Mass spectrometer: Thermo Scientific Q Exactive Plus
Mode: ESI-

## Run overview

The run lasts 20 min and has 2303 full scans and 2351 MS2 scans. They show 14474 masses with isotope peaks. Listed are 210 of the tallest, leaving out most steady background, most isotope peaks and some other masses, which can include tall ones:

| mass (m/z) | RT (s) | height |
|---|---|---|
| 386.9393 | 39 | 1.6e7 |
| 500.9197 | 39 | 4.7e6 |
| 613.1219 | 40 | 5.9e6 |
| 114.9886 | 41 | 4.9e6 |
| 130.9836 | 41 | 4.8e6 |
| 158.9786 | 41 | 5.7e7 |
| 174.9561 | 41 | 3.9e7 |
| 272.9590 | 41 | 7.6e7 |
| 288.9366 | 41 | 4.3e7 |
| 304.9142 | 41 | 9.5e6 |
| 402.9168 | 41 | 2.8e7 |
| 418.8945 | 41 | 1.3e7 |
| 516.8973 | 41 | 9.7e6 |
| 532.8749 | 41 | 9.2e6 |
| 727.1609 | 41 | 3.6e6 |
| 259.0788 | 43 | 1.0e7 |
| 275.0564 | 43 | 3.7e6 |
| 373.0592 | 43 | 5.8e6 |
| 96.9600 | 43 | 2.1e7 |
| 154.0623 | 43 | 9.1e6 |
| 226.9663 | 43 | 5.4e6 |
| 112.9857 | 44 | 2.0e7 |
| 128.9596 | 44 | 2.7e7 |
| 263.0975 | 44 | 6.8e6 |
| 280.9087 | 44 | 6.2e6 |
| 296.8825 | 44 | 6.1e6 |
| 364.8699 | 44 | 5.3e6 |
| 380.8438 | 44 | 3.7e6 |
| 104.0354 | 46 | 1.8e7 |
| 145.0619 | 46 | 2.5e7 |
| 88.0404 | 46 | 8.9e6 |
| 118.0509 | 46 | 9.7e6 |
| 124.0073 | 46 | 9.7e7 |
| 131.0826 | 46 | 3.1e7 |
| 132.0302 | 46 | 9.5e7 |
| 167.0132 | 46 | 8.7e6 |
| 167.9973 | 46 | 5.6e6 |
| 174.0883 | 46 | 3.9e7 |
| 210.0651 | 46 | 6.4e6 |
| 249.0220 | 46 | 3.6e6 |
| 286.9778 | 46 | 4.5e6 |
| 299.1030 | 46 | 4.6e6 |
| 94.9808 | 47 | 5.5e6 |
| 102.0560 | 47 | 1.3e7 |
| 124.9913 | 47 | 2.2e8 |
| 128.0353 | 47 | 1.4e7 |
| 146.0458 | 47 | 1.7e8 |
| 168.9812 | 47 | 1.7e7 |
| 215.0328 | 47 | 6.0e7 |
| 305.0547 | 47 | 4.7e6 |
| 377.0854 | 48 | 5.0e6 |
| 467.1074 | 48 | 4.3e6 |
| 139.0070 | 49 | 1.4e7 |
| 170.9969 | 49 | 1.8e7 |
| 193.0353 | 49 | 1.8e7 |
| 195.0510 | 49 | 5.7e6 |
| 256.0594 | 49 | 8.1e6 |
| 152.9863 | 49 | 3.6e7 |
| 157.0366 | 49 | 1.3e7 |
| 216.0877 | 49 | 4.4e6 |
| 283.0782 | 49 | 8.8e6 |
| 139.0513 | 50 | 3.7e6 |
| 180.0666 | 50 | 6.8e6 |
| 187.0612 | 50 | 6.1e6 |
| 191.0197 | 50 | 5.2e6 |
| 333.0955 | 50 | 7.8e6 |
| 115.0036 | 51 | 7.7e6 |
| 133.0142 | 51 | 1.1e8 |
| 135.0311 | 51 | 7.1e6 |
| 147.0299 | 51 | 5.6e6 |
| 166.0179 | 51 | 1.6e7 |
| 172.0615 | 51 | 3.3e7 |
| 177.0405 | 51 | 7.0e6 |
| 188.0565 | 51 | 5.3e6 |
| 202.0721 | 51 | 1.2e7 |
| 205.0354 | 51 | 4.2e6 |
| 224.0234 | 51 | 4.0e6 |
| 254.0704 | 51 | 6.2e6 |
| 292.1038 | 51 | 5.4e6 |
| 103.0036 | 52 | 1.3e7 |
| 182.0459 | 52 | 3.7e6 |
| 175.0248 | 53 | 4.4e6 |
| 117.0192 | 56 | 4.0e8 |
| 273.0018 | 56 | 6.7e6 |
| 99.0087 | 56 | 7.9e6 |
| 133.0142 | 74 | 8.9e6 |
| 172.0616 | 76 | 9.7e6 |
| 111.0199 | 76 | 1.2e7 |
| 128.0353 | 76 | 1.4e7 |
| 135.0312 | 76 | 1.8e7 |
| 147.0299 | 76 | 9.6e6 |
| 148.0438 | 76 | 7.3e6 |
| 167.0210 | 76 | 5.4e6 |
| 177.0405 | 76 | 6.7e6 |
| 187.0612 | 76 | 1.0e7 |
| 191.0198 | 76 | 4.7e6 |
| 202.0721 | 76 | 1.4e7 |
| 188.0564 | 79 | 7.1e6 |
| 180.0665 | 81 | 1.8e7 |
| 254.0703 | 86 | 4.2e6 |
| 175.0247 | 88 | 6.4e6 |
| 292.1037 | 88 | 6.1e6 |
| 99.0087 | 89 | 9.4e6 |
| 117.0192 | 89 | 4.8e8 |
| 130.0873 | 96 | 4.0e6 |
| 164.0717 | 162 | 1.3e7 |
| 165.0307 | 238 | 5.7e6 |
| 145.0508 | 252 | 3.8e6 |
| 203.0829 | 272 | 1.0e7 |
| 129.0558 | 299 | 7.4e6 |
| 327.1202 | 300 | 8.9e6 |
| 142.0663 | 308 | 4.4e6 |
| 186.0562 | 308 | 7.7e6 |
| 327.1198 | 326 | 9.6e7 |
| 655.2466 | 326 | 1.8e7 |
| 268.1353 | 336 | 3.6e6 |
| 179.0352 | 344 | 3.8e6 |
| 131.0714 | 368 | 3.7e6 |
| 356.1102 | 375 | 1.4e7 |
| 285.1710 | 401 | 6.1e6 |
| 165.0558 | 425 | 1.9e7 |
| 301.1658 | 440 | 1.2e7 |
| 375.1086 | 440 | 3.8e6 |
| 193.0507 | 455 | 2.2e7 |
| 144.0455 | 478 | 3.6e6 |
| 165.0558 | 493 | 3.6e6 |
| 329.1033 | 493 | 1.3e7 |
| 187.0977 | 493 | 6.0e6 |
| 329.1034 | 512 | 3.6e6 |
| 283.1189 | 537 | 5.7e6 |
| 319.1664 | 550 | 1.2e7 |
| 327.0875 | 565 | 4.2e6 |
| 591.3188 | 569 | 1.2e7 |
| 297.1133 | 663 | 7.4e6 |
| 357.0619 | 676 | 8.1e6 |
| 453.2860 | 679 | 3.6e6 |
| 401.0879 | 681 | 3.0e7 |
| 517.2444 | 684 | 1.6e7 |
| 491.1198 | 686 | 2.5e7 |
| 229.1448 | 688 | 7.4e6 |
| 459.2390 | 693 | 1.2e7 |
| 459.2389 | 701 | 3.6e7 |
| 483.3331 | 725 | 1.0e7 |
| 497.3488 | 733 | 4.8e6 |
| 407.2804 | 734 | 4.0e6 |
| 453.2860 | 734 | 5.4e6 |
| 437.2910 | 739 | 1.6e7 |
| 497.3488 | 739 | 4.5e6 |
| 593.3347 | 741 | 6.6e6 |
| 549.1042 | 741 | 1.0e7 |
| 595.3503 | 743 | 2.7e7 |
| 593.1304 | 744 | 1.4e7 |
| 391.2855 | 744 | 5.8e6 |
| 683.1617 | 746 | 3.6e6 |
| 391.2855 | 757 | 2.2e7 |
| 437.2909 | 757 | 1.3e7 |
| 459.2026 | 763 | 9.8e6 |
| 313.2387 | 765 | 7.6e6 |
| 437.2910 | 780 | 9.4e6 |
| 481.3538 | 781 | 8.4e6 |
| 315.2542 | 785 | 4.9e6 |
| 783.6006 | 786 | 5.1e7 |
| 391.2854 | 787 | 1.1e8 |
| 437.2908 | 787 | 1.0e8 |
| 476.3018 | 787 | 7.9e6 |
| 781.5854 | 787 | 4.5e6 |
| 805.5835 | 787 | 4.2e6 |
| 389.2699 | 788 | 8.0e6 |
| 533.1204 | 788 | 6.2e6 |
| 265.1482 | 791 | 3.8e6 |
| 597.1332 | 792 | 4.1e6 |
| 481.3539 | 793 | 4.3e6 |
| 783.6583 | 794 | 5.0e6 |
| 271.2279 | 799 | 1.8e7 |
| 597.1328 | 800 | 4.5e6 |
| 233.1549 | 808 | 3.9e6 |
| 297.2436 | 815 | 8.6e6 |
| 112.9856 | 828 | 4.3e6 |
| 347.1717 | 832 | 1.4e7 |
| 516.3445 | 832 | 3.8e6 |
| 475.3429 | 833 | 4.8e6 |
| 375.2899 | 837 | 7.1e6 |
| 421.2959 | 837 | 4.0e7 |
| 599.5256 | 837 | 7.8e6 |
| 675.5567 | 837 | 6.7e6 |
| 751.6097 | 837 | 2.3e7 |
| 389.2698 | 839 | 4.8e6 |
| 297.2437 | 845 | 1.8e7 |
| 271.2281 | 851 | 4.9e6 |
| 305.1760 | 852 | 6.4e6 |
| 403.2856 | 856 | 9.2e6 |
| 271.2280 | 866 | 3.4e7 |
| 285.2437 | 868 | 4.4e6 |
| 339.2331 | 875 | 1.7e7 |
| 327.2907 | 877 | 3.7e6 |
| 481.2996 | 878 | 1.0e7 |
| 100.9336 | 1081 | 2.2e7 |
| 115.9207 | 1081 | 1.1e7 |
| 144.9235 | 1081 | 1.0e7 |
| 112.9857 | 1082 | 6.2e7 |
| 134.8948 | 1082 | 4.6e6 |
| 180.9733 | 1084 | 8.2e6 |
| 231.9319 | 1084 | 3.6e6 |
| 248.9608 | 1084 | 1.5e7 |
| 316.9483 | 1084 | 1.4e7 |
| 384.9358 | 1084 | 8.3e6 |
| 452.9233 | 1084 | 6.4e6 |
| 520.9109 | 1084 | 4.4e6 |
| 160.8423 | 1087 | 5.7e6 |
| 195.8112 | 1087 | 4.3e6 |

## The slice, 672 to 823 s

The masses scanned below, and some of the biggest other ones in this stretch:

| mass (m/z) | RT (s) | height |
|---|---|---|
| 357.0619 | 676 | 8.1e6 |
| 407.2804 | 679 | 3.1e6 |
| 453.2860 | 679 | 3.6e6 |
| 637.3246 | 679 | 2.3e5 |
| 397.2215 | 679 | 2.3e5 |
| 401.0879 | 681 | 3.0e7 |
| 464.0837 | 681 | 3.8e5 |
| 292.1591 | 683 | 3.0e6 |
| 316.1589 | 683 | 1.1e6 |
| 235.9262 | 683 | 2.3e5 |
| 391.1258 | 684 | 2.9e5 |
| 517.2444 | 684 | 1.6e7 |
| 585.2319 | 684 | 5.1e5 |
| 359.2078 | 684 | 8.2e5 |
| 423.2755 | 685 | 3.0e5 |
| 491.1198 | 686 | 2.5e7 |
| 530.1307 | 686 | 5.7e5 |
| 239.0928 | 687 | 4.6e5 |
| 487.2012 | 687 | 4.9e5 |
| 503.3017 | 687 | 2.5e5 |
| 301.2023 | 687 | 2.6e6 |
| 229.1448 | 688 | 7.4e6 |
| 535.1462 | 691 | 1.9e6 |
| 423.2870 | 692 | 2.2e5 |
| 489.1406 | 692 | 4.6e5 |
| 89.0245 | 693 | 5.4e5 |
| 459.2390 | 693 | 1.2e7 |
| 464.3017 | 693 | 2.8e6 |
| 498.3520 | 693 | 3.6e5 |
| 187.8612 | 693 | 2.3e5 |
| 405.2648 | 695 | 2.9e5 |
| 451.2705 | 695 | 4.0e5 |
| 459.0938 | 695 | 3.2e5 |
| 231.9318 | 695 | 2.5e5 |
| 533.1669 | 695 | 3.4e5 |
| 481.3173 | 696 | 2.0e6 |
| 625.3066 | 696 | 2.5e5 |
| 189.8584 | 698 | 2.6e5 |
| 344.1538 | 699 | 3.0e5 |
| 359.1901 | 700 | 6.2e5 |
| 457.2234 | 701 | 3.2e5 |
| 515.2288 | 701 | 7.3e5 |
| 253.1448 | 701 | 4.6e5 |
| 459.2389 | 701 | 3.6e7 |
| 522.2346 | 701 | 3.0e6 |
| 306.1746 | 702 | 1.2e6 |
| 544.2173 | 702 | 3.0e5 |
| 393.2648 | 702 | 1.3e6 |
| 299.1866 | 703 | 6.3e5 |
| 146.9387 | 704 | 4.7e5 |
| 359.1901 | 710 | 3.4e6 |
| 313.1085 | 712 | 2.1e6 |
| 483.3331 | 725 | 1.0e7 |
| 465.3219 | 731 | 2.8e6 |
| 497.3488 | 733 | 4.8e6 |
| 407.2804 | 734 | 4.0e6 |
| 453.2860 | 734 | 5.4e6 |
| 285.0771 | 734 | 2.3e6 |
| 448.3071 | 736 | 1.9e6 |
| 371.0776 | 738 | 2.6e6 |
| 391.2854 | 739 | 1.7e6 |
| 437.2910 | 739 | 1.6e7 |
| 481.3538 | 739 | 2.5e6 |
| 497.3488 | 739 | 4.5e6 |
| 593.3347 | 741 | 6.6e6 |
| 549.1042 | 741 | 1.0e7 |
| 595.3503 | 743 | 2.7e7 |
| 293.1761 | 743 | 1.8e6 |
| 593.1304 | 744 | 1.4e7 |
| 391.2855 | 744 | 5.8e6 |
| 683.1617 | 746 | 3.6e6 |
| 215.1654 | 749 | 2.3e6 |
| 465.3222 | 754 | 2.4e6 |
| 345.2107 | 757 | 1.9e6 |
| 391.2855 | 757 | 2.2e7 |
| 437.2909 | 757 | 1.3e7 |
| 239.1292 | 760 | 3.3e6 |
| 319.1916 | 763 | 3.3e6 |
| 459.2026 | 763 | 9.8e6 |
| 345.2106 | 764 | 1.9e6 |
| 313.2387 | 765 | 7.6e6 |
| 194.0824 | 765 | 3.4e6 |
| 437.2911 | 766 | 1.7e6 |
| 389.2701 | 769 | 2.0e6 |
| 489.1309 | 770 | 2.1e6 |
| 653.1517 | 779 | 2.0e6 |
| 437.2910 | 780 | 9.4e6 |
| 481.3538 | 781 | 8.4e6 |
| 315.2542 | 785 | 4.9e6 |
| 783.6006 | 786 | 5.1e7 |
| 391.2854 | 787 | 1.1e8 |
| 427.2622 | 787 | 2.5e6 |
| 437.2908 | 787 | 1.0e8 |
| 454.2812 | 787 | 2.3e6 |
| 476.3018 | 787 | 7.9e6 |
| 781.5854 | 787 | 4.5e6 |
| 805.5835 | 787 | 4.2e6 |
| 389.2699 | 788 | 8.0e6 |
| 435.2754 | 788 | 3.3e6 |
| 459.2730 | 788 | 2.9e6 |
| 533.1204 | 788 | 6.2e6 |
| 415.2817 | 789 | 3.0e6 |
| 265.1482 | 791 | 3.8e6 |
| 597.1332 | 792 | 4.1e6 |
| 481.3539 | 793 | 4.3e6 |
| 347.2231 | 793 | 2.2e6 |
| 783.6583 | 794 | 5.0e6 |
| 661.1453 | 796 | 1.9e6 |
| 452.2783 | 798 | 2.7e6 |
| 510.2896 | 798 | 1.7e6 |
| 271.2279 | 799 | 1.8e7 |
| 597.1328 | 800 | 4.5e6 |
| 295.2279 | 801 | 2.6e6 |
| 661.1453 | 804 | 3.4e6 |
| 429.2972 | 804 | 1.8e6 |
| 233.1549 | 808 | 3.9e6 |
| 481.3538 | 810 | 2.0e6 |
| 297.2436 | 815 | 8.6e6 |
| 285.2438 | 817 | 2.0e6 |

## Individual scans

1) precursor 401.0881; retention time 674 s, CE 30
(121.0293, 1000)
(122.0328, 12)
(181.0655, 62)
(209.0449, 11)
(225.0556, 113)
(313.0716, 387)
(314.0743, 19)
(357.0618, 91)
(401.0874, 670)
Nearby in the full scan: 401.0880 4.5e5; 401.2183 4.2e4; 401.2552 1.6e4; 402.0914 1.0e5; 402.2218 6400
Ion formula probably C20H17O9-.
Chance of each structure for C20H18O9 [M-H]-:
O=C(O)c1ccc(C(=O)OCCOC(=O)c2ccc(C(=O)OCCO)cc2)cc1 (34%)
O=C(O)c1ccc(C(=O)OCCOCCOC(=O)c2ccc(C(=O)O)cc2)cc1 (8%)
something else (58%)
Peaks:
401.0874 precursor
357.0618 C18H13O8- loss of C2H4O
313.0716 C17H13O6- loss of C3H4O3
225.0556 C14H9O3- loss of C6H8O6
181.0655 C13H9O-
121.0293 C7H5O2-

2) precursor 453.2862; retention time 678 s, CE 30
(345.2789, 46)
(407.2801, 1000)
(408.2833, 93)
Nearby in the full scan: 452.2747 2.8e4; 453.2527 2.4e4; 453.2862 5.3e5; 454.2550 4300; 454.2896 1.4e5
Ion formula C25H41O7-; adduct and structure open. Likely class: Steroids and steroid derivatives.
Peaks:
407.2801 C24H39O5- loss of CH2O2
345.2789 C23H37O2- loss of C2H4O5

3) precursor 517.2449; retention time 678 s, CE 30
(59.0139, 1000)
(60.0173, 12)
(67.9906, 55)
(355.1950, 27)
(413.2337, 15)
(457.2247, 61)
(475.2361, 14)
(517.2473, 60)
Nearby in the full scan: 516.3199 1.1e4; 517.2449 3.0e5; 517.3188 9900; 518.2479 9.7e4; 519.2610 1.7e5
C28H37O9-; most likely C28H38O9 as [M-H]-. No structure assigned.
Peaks:
517.2473 precursor
59.0139 C2H3O2-

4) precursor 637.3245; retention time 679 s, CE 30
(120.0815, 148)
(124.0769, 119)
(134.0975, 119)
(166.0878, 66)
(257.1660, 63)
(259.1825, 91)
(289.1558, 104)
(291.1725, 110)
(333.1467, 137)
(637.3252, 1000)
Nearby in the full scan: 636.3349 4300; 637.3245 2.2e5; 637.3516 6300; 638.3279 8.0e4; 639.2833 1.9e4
C34H45N4O8-; most likely C34H46N4O8 as [M-H]-. No structure assigned. Likely class: Tetrapyrroles and derivatives.
Peaks:
637.3252 precursor
289.1558 C16H21N2O3-
257.1660 C16H21N2O-
166.0878 C9H12NO2-
134.0975 C9H12N-
124.0769 C7H10NO-
120.0815 C8H10N-

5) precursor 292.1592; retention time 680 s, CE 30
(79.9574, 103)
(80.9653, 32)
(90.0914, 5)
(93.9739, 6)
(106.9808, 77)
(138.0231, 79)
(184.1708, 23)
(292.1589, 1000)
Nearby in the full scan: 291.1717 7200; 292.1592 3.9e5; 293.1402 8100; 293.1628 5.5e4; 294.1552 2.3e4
Ion formula C13H26NO4S-; adduct and structure open. Likely class: Fatty Acyls.
Peaks:
292.1589 precursor
184.1708 C11H22NO- loss of C2H4O3S
138.0231 C3H8NO3S- loss of C10H18O
106.9808 C2H3O3S- loss of C11H23NO
90.0914 C4H12NO-
80.9653 HO3S-

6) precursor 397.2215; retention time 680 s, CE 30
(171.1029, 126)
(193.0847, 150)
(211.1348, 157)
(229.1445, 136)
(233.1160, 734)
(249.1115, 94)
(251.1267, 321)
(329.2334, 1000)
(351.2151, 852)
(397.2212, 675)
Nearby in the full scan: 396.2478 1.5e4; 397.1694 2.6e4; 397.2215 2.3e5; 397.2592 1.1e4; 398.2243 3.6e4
Ion formula probably C21H33O7-.

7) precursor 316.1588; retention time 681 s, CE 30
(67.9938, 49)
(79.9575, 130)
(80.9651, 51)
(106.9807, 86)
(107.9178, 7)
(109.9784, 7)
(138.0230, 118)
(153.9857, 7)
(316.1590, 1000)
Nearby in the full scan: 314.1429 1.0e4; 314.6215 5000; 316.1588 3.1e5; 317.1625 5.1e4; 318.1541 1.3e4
C15H26NO4S-; most likely C15H27NO4S as [M-H]-. No structure assigned.
Peaks:
316.1590 precursor
138.0230 C3H8NO3S- loss of C12H18O
106.9807 C2H3O3S-
80.9651 HO3S-

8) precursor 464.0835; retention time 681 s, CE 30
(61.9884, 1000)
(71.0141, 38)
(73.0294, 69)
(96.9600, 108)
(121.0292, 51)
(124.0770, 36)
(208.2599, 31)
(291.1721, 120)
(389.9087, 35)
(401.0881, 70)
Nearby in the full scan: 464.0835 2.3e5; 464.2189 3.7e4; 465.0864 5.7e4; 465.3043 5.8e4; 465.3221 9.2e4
The ion is best explained as C20H18NO12-.
Peaks:
121.0292 C7H5O2-
73.0294 C3H5O2-

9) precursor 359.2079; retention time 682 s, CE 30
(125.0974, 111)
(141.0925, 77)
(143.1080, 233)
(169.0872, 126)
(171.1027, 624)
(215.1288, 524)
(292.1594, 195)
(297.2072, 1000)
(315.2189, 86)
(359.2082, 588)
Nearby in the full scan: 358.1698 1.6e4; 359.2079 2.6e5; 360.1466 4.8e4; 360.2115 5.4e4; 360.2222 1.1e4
C18H31O7-; most likely C18H32O7 as [M-H]-. No structure assigned.
Peaks:
359.2082 precursor
297.2072 C17H29O4- loss of CH2O3
215.1288 C11H19O4- loss of C7H12O3
171.1027 C9H15O3- loss of C9H16O4
169.0872 C9H13O3- loss of C9H18O4
143.1080 C8H15O2-
141.0925 C8H13O2-
125.0974 C8H13O-

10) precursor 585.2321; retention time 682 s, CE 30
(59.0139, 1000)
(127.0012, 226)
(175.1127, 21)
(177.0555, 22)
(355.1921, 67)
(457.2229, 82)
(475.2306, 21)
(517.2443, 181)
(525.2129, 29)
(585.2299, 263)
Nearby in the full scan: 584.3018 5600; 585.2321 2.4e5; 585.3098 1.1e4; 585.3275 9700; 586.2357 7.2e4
Comes out with scan 3, and together they fit one molecule, C28H38O9, as [M-H]- there and [M-H+HCOONa]- here. That would make the ion C29H38NaO11-.
Peaks:
585.2299 precursor
517.2443 C28H37O9- loss of CHNaO2
457.2229 C26H33O7- loss of C3H5NaO4
355.1921 C22H27O4-
127.0012 C3H4NaO4-
59.0139 C2H3O2-

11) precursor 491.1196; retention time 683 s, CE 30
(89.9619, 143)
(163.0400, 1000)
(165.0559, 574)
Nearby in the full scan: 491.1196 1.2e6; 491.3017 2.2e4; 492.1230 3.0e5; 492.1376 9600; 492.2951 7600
Ion formula C23H23O12-; adduct and structure open.
Peaks:
165.0559 C9H9O3-
163.0400 C9H7O3-

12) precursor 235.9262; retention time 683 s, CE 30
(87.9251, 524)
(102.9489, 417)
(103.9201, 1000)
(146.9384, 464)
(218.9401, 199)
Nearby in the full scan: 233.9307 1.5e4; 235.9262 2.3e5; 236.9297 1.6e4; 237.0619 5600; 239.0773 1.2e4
Likely inorganic or metal-containing ion.

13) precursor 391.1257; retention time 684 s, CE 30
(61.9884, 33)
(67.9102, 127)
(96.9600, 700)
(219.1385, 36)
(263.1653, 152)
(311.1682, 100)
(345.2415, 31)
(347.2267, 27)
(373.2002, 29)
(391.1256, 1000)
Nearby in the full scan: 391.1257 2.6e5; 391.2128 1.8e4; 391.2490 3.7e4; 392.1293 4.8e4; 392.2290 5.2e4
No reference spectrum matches. Formula candidates: C17H27O6S2- 0.12. Neutral losses: SO3 to 311.1682.

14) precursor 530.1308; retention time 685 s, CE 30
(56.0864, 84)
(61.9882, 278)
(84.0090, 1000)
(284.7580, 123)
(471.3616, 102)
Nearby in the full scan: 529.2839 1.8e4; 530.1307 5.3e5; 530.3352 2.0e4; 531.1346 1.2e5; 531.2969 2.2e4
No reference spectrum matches. Formula candidates: C25H24NO12- 0.77; C17H30N3O12P2- 0.22.

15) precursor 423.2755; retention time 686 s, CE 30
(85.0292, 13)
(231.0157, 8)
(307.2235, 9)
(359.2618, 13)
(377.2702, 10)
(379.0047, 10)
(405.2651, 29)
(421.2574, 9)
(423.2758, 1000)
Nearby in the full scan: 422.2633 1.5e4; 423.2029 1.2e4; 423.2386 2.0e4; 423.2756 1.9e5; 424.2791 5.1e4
Ion formula C24H39O6-; adduct and structure open.
Peaks:
423.2758 precursor
405.2651 C24H37O5- loss of H2O
377.2702 C23H37O4- loss of CH2O2
85.0292 C4H5O2-

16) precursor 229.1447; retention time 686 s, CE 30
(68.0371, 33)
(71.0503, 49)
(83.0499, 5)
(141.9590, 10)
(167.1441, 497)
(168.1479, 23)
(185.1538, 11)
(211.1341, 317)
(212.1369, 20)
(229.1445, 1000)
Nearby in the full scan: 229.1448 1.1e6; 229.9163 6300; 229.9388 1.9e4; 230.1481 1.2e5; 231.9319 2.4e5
Ion formula C12H21O4-; adduct and structure open.
Peaks:
229.1445 precursor
211.1341 C12H19O3- loss of H2O
167.1441 C11H19O- loss of CH2O3
71.0503 C4H7O- loss of C8H14O3

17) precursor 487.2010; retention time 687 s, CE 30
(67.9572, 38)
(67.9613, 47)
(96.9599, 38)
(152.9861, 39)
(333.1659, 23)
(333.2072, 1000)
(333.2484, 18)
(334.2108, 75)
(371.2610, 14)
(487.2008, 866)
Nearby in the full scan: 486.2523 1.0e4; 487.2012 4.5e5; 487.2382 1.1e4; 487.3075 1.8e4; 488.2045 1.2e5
C23H35O9S-; most likely C23H36O9S as [M-H]-. No structure assigned.
Peaks:
487.2008 precursor
333.2072 C20H29O4- loss of C3H6O5S

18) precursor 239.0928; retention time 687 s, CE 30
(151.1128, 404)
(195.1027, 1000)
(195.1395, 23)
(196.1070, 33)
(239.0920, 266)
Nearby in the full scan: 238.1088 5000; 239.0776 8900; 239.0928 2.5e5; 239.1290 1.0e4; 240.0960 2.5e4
[M-H]- of C12H16O5; best candidate, uncertain: CMPF, CCCc1oc(CCC(=O)O)c(C(=O)O)c1C.
Chance of each structure for C12H16O5 [M-H]-:
CMPF, CCCc1oc(CCC(=O)O)c(C(=O)O)c1C (52%)
2-carboxyethyl-5-furanpentanoic acid, O=C(O)CCCCc1ccc(CCC(=O)O)o1 (8%)
5-(2-carboxyethyl)-3-methyl-4-propylfuran-2-carboxylic acid, CCCc1c(CCC(=O)O)oc(C(=O)O)c1C (4%)
2-(1-carboxyethyl)-4-methyl-5-propylfuran-3-carboxylic acid, CCCc1oc(C(C)C(=O)O)c(C(=O)O)c1C (4%)
something else (32%)
Peaks:
239.0920 precursor
195.1027 C11H15O3- loss of CO2
151.1128 C10H15O- loss of C2O4

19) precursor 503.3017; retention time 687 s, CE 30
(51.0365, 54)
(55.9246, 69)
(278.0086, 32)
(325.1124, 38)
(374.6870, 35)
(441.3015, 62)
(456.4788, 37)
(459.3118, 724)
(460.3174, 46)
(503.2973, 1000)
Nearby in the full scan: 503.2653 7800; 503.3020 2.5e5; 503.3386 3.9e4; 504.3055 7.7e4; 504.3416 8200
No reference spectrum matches. Formula candidates: C29H43O7- 0.50. Top candidate: [M-H]- of C29H44O7. If C29H43O7-: peaks explained: 459.3118 C28H43O5-, 441.3015 C28H41O4-. Neutral losses: CO2 to 459.3118.

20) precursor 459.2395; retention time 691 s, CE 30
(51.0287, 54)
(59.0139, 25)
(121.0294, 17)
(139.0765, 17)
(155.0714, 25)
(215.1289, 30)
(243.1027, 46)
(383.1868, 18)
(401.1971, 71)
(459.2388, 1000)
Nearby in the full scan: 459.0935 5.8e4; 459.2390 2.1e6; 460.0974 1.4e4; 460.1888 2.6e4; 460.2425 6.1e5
C26H35O7-; most likely C26H36O7 as [M-H]-. No structure assigned.
Peaks:
459.2388 precursor
401.1971 C23H29O6- loss of C3H6O
383.1868 C23H27O5- loss of C3H8O2
243.1027 C15H15O3-
215.1289 C11H19O4-
155.0714 C8H11O3-
139.0765 C8H11O2-
121.0294 C7H5O2-
59.0139 C2H3O2-

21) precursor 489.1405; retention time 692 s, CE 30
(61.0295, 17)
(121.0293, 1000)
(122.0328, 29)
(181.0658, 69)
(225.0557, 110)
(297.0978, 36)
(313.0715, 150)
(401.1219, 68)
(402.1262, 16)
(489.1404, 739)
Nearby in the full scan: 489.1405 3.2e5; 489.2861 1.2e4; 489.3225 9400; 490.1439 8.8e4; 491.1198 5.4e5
Ion formula C24H25O11-; adduct and structure open.
Chance of each structure for C24H26O11 [M-H]-:
O=C(OCCO)c1ccc(C(=O)OCCOC(=O)c2ccc(C(=O)OCCOCCO)cc2)cc1 (13%)
something else (87%)
Peaks:
489.1404 precursor
313.0715 C17H13O6- loss of C7H12O5
225.0557 C14H9O3-
181.0658 C13H9O-
121.0293 C7H5O2-

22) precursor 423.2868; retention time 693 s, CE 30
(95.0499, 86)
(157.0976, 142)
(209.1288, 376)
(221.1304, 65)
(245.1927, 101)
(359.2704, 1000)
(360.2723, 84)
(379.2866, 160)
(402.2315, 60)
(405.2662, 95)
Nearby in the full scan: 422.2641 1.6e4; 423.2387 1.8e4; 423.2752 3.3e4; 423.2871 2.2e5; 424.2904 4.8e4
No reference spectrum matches. Formula candidates: C23H39N2O5- 0.70. If C23H39N2O5-: assigned product ions: 359.2704 C22H35N2O2-, 209.1288 C11H17N2O2-, 157.0976 C7H13N2O2-, 95.0499 C6H7O-. Neutral losses: CH2O2 + H2O to 359.2704.

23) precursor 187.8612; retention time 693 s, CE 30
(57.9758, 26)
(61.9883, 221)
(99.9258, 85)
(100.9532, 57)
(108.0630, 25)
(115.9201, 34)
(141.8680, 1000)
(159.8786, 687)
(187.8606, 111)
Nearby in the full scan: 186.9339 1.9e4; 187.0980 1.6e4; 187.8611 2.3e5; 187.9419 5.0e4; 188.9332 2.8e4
Likely inorganic or metal-containing ion.

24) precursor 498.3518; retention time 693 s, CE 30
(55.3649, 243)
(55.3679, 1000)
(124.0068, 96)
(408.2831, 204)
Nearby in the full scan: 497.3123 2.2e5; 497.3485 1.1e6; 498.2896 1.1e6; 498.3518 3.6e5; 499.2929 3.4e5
Ion formula probably C28H49O7-. The selected precursor is its M+1 isotope peak. The spectrum may be mixed.

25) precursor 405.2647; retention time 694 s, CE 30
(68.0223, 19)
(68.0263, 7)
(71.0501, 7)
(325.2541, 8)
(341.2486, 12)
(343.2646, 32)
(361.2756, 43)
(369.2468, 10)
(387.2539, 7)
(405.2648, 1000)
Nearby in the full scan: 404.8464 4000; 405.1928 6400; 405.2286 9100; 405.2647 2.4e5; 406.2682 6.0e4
C24H37O5-; most likely C24H38O5 as [M-H]-. No structure assigned. Likely class: Steroids and steroid derivatives.
Peaks:
405.2648 precursor
387.2539 C24H35O4- loss of H2O
361.2756 C23H37O3- loss of CO2
343.2646 C23H35O2- loss of CH2O3
341.2486 C23H33O2- loss of CH2O2 + H2O
325.2541 C23H33O- loss of CH4O4
71.0501 C4H7O-

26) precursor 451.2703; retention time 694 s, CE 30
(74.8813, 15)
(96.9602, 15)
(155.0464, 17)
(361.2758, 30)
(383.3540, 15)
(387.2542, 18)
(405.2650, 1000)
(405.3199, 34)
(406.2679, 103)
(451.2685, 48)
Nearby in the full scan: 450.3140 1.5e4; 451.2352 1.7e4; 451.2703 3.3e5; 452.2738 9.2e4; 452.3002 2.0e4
Ion formula C25H39O7-; adduct and structure open. Likely class: Steroids and steroid derivatives. A better scan would help confirm this.
Peaks:
451.2685 precursor
405.2650 C24H37O5- loss of CH2O2

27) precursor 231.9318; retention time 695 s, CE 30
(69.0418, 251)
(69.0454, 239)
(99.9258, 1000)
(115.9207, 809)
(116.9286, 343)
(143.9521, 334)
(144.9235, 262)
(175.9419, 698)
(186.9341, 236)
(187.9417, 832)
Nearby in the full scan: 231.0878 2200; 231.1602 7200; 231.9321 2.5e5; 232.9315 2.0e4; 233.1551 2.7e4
Likely inorganic or metal-containing ion.

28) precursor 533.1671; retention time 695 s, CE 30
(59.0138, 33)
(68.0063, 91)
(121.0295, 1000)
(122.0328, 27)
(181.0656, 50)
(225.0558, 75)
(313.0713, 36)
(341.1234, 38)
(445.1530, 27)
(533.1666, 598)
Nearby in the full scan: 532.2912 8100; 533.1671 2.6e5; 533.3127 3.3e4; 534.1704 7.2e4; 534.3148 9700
Ion formula C26H29O12-; adduct and structure open.
Peaks:
533.1666 precursor
225.0558 C14H9O3-
181.0656 C13H9O-
121.0295 C7H5O2-

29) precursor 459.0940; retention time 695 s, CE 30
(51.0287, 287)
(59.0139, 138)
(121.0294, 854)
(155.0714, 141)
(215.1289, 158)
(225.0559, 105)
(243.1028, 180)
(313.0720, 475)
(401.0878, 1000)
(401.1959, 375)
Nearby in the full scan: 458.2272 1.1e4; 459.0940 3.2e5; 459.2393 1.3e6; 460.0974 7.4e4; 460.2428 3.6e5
C22H19O11-; most likely C22H20O11 as [M-H]-. No structure assigned. The spectrum may be mixed.
Peaks:
401.0878 C20H17O9- loss of C2H2O2
313.0720 C17H13O6- loss of C5H6O5
243.1028 C15H15O3-
225.0559 C14H9O3-
155.0714 C8H11O3-
121.0294 C7H5O2-
59.0139 C2H3O2-

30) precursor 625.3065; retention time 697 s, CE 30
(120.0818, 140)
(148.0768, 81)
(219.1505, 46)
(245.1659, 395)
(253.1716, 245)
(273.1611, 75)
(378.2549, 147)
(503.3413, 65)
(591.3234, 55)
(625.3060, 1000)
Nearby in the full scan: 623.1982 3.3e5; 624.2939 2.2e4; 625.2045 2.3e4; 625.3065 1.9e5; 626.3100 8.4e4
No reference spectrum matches. Formula: undetermined.

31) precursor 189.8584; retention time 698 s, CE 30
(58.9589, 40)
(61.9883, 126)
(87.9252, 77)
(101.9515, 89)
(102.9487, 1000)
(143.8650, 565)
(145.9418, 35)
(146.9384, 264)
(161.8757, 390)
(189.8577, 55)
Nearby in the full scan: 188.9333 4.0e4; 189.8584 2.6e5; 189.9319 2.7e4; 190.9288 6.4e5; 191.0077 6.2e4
Likely inorganic or metal-containing ion.

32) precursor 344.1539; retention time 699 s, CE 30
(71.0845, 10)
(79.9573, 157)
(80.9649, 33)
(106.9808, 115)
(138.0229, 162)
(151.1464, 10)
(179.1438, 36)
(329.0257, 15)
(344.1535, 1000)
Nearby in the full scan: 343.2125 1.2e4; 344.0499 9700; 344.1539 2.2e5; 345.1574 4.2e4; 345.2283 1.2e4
Ion formula probably C16H26NO5S-.
Peaks:
344.1535 precursor
179.1438 C12H19O- loss of C4H7NO4S
138.0229 C3H8NO3S-
106.9808 C2H3O3S-
80.9649 HO3S-

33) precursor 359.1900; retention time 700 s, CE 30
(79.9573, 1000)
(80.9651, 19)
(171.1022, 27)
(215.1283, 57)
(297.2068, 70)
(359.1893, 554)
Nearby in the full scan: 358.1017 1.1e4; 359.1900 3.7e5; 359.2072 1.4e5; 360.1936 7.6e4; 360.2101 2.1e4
C18H31O5S-; most likely C18H32O5S as [M-H]-. No structure assigned. Likely class: Fatty Acyls.
Chance of each structure for C18H32O5S [M-H]-:
12-sulfooctadeca-9,12-dienoic acid, CCCCCC=C(CC=CCCCCCCCC(=O)O)S(=O)(=O)O (17%)
CCCCCC=CC=CC(CCCCCCCC(=O)O)S(=O)(=O)O (in silico) (9%)
2-sulfooctadeca-9,12-dienoic acid, CCCCCC=CCC=CCCCCCCC(C(=O)O)S(=O)(=O)O (3%)
CCCCCC=CC(C=CCCCCCCCC(=O)O)S(=O)(=O)O (in silico) (3%)
something else (68%)
Peaks:
359.1893 precursor
297.2068 C17H29O4- loss of CH2OS
215.1283 C11H19O4- loss of C7H12OS

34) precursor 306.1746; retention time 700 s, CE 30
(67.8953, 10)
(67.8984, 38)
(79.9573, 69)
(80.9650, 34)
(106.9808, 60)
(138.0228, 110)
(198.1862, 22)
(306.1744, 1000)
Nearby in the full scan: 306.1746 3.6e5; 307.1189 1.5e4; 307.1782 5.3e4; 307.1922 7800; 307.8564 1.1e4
C14H28NO4S-; most likely C14H29NO4S as [M-H]-. No structure assigned. Likely class: Fatty Acyls.
Chance of each structure for C14H29NO4S [M-H]-:
2-[methyl(undecanoyl)amino]ethanesulfonic acid, CCCCCCCCCCC(=O)N(C)CCS(=O)(=O)O (in silico) (19%)
something else (81%)
Peaks:
306.1744 precursor
198.1862 C12H24NO- loss of C2H4O3S
138.0228 C3H8NO3S- loss of C11H20O
106.9808 C2H3O3S- loss of C12H25NO
80.9650 HO3S-

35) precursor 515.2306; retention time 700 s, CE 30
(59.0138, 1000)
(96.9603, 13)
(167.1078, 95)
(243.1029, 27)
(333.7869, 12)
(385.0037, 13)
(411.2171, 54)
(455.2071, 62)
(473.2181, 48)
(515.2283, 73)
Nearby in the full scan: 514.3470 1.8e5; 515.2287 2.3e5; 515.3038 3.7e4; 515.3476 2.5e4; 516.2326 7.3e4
Ion formula C28H35O9-; adduct and structure open.
Peaks:
515.2283 precursor
473.2181 C26H33O8- loss of C2H2O
455.2071 C26H31O7- loss of C2H4O2
411.2171 C25H31O5- loss of C3H4O4
167.1078 C10H15O2-
59.0138 C2H3O2-

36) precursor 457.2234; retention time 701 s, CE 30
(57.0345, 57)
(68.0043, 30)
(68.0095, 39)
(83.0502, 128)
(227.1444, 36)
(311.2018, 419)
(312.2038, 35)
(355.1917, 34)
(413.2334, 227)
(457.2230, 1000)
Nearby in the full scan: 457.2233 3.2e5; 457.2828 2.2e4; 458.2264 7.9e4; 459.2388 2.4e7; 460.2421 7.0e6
C26H33O7-; most likely C26H34O7 as [M-H]-. No structure assigned.
Peaks:
457.2230 precursor
413.2334 C25H33O5- loss of CO2
355.1917 C22H27O4- loss of C4H6O3
311.2018 C21H27O2- loss of C5H6O5
227.1444 C16H19O-
83.0502 C5H7O-
57.0345 C3H5O-

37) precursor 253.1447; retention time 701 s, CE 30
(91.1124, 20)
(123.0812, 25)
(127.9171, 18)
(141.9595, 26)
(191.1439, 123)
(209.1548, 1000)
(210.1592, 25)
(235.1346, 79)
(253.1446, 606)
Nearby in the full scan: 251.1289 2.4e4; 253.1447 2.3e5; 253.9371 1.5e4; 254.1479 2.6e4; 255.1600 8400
C14H21O4-; most likely C14H22O4 as [M-H]-. No structure assigned.
Peaks:
253.1446 precursor
235.1346 C14H19O3- loss of H2O
209.1548 C13H21O2- loss of CO2
191.1439 C13H19O- loss of CH2O3

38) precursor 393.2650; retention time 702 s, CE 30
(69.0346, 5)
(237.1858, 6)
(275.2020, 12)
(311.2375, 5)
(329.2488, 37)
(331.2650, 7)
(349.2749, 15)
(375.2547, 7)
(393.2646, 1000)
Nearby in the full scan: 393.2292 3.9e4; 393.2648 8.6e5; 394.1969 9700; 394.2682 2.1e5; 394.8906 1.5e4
Ion formula C23H37O5-; adduct and structure open.
Peaks:
393.2646 precursor
375.2547 C23H35O4- loss of H2O
349.2749 C22H37O3- loss of CO2
331.2650 C22H35O2- loss of CH2O3
329.2488 C22H33O2- loss of CH2O2 + H2O
311.2375 C22H31O-
275.2020 C18H27O2- loss of C5H10O3
237.1858 C15H25O2- loss of C8H12O3
69.0346 C4H5O-

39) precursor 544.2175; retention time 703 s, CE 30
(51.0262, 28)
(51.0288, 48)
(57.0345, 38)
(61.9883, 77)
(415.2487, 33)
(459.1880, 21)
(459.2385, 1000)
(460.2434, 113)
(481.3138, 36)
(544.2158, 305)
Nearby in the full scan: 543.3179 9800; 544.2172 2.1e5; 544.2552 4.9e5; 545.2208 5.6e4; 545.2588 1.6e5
Ion formula probably C26H35NNaO10-. Another ion of the same compound would help confirm this. The spectrum may be mixed.

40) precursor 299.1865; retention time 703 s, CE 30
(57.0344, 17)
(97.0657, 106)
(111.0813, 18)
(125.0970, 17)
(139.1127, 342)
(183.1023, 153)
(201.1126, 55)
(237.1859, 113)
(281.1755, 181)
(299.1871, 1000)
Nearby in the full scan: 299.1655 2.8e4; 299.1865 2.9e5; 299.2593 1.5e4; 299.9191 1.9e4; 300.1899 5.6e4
C16H27O5-; most likely C16H28O5 as [M-H]-. No structure assigned. Likely class: Fatty Acyls.
Peaks:
299.1871 precursor
281.1755 C16H25O4- loss of H2O
237.1859 C15H25O2- loss of CH2O3
201.1126 C10H17O4- loss of C6H10O
183.1023 C10H15O3- loss of C6H12O2
139.1127 C9H15O- loss of C7H12O4
125.0970 C8H13O- loss of C8H14O4
111.0813 C7H11O- loss of C9H16O4
97.0657 C6H9O-
57.0344 C3H5O-

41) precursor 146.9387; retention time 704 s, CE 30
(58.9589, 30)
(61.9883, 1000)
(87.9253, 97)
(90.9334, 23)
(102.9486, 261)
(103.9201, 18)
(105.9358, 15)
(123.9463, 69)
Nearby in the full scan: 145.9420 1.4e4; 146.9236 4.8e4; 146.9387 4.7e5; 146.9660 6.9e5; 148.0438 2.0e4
Likely inorganic or metal-containing ion. The spectrum may be mixed.

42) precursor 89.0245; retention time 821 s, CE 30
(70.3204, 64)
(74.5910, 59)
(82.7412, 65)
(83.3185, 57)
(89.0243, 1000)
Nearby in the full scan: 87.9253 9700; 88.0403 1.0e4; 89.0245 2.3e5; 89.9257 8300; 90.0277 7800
Ion formula C3H5O3-; adduct and structure open. A better scan would help confirm this.

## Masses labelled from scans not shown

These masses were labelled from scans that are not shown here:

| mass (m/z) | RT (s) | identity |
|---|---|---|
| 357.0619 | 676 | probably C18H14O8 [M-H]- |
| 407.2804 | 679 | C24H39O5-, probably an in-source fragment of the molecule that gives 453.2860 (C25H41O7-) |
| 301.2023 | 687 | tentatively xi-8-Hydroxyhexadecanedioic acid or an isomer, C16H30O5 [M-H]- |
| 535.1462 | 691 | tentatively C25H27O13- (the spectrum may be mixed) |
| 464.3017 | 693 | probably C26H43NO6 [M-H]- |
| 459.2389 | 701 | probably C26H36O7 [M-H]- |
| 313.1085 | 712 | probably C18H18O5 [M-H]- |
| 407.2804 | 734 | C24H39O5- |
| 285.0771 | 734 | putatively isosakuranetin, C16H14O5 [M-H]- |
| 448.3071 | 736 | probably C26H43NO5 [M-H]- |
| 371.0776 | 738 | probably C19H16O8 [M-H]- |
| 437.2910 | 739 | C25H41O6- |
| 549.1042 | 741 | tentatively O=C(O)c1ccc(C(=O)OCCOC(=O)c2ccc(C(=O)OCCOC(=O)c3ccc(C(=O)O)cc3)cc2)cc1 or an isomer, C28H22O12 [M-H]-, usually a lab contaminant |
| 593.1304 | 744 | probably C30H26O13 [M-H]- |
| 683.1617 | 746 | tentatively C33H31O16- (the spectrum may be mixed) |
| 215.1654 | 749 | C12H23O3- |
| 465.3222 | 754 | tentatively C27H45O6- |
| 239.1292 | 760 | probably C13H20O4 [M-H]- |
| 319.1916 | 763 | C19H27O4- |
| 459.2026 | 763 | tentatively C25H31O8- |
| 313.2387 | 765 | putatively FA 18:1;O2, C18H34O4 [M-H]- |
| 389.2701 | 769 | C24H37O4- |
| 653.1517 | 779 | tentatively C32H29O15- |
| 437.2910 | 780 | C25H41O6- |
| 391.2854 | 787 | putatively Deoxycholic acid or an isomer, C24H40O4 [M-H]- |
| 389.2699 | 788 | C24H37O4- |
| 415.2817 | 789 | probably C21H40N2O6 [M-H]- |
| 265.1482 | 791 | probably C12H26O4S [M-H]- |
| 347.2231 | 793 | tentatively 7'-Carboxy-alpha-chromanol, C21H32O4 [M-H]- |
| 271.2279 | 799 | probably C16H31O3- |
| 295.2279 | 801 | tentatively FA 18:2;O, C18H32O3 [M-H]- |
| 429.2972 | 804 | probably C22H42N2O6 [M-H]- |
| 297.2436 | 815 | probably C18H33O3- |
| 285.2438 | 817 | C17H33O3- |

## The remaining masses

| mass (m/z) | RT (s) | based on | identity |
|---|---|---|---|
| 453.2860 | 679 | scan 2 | C25H41O7- |
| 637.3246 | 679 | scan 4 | probably C34H46N4O8 [M-H]- |
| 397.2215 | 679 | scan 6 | tentatively C21H33O7- |
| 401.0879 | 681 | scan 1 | tentatively C20H17O9- |
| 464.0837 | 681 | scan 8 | C20H18NO12- |
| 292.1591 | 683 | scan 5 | C13H26NO4S- |
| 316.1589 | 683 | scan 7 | probably C15H27NO4S [M-H]- |
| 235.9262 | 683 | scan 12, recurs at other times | probably an inorganic or metal-containing ion (perhaps background, or a peak's tail) |
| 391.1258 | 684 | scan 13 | no label |
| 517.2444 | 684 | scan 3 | probably C28H38O9 [M-H]- |
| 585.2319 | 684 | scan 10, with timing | probably [M-H+HCOONa]- of the molecule that gives 517.2444 (C28H38O9) |
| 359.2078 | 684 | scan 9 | probably C18H32O7 [M-H]- |
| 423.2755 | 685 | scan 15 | C24H39O6- |
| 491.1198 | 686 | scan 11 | C23H23O12- |
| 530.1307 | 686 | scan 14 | no label |
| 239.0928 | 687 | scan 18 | tentatively CMPF, C12H16O5 [M-H]- |
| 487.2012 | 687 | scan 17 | probably C23H36O9S [M-H]- |
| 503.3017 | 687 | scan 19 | no label |
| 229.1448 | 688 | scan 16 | C12H21O4- |
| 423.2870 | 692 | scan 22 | no label |
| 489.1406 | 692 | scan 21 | C24H25O11- |
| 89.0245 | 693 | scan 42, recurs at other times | probably C3H5O3- (perhaps background, or a peak's tail) |
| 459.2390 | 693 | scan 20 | probably C26H36O7 [M-H]- |
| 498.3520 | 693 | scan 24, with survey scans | probably an isotope peak of 497.3487 |
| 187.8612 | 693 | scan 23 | probably an inorganic or metal-containing ion |
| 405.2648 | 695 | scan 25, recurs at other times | probably C24H38O5 [M-H]- (perhaps background, or a peak's tail) |
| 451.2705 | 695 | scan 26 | probably C25H39O7- |
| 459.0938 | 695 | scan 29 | probably C22H20O11 [M-H]- (the spectrum may be mixed) |
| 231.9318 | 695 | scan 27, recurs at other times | probably an inorganic or metal-containing ion (perhaps background, or a peak's tail) |
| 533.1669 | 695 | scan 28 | C26H29O12- |
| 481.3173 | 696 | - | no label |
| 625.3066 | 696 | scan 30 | no label |
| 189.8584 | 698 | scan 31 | probably an inorganic or metal-containing ion |
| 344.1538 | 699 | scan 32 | tentatively C16H26NO5S- |
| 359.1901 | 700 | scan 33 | probably C18H32O5S [M-H]- |
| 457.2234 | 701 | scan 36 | probably C26H34O7 [M-H]- |
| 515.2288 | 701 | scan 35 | C28H35O9- |
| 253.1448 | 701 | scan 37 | probably C14H22O4 [M-H]- |
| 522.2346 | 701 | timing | probably [M+NO3]- of the molecule that gives 459.2389 (C26H36O7) |
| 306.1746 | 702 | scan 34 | probably C14H29NO4S [M-H]- |
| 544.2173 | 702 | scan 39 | tentatively C26H35NNaO10- (the spectrum may be mixed) |
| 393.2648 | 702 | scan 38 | C23H37O5- |
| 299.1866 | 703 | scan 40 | probably C16H28O5 [M-H]- |
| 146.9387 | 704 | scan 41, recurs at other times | probably an inorganic or metal-containing ion (perhaps background, or a peak's tail) |
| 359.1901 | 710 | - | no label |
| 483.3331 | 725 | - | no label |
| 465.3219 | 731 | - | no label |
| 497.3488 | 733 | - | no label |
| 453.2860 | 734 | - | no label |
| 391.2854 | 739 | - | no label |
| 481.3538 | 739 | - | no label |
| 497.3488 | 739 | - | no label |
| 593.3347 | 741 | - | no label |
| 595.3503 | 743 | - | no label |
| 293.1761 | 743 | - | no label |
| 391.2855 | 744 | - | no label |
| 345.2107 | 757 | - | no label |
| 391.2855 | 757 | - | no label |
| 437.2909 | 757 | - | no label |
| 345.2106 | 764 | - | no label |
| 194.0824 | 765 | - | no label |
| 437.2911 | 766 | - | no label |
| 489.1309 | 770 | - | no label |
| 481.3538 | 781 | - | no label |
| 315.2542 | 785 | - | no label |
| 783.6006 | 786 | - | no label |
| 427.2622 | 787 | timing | probably [M+Cl]- of the molecule that gives 391.2854 (putatively Deoxycholic acid or an isomer) |
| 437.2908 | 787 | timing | probably [M+HCOO]- of the molecule that gives 391.2854 (putatively Deoxycholic acid or an isomer) |
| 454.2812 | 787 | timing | probably [M+NO3]- of the molecule that gives 391.2854 (putatively Deoxycholic acid or an isomer) |
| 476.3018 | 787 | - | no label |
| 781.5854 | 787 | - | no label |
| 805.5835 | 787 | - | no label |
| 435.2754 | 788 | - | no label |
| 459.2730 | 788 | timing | probably [M-H+HCOONa]- of the molecule that gives 391.2854 (putatively Deoxycholic acid or an isomer) |
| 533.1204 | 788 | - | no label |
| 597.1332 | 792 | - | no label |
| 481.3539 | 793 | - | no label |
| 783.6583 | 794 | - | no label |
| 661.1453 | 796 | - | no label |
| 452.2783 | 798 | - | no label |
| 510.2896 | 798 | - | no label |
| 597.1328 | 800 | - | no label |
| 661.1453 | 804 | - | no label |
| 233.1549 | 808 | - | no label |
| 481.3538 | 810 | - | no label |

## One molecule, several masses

- At 684 s, 2 masses probably come from one molecule, C28H38O9: 517.2444 [M-H]- and 585.2319 [M-H+HCOONa]-.
- At 701 s, 2 masses probably come from one molecule, C26H36O7: 459.2389 [M-H]- and 522.2346 [M+NO3]-.
- At 787 s, 5 masses probably come from one molecule, putatively Deoxycholic acid or an isomer (C24H40O4): 391.2854 [M-H]-, 437.2908 [M+HCOO]-, 427.2622 [M+Cl]-, 454.2812 [M+NO3]- and 459.2730 [M-H+HCOONa]-.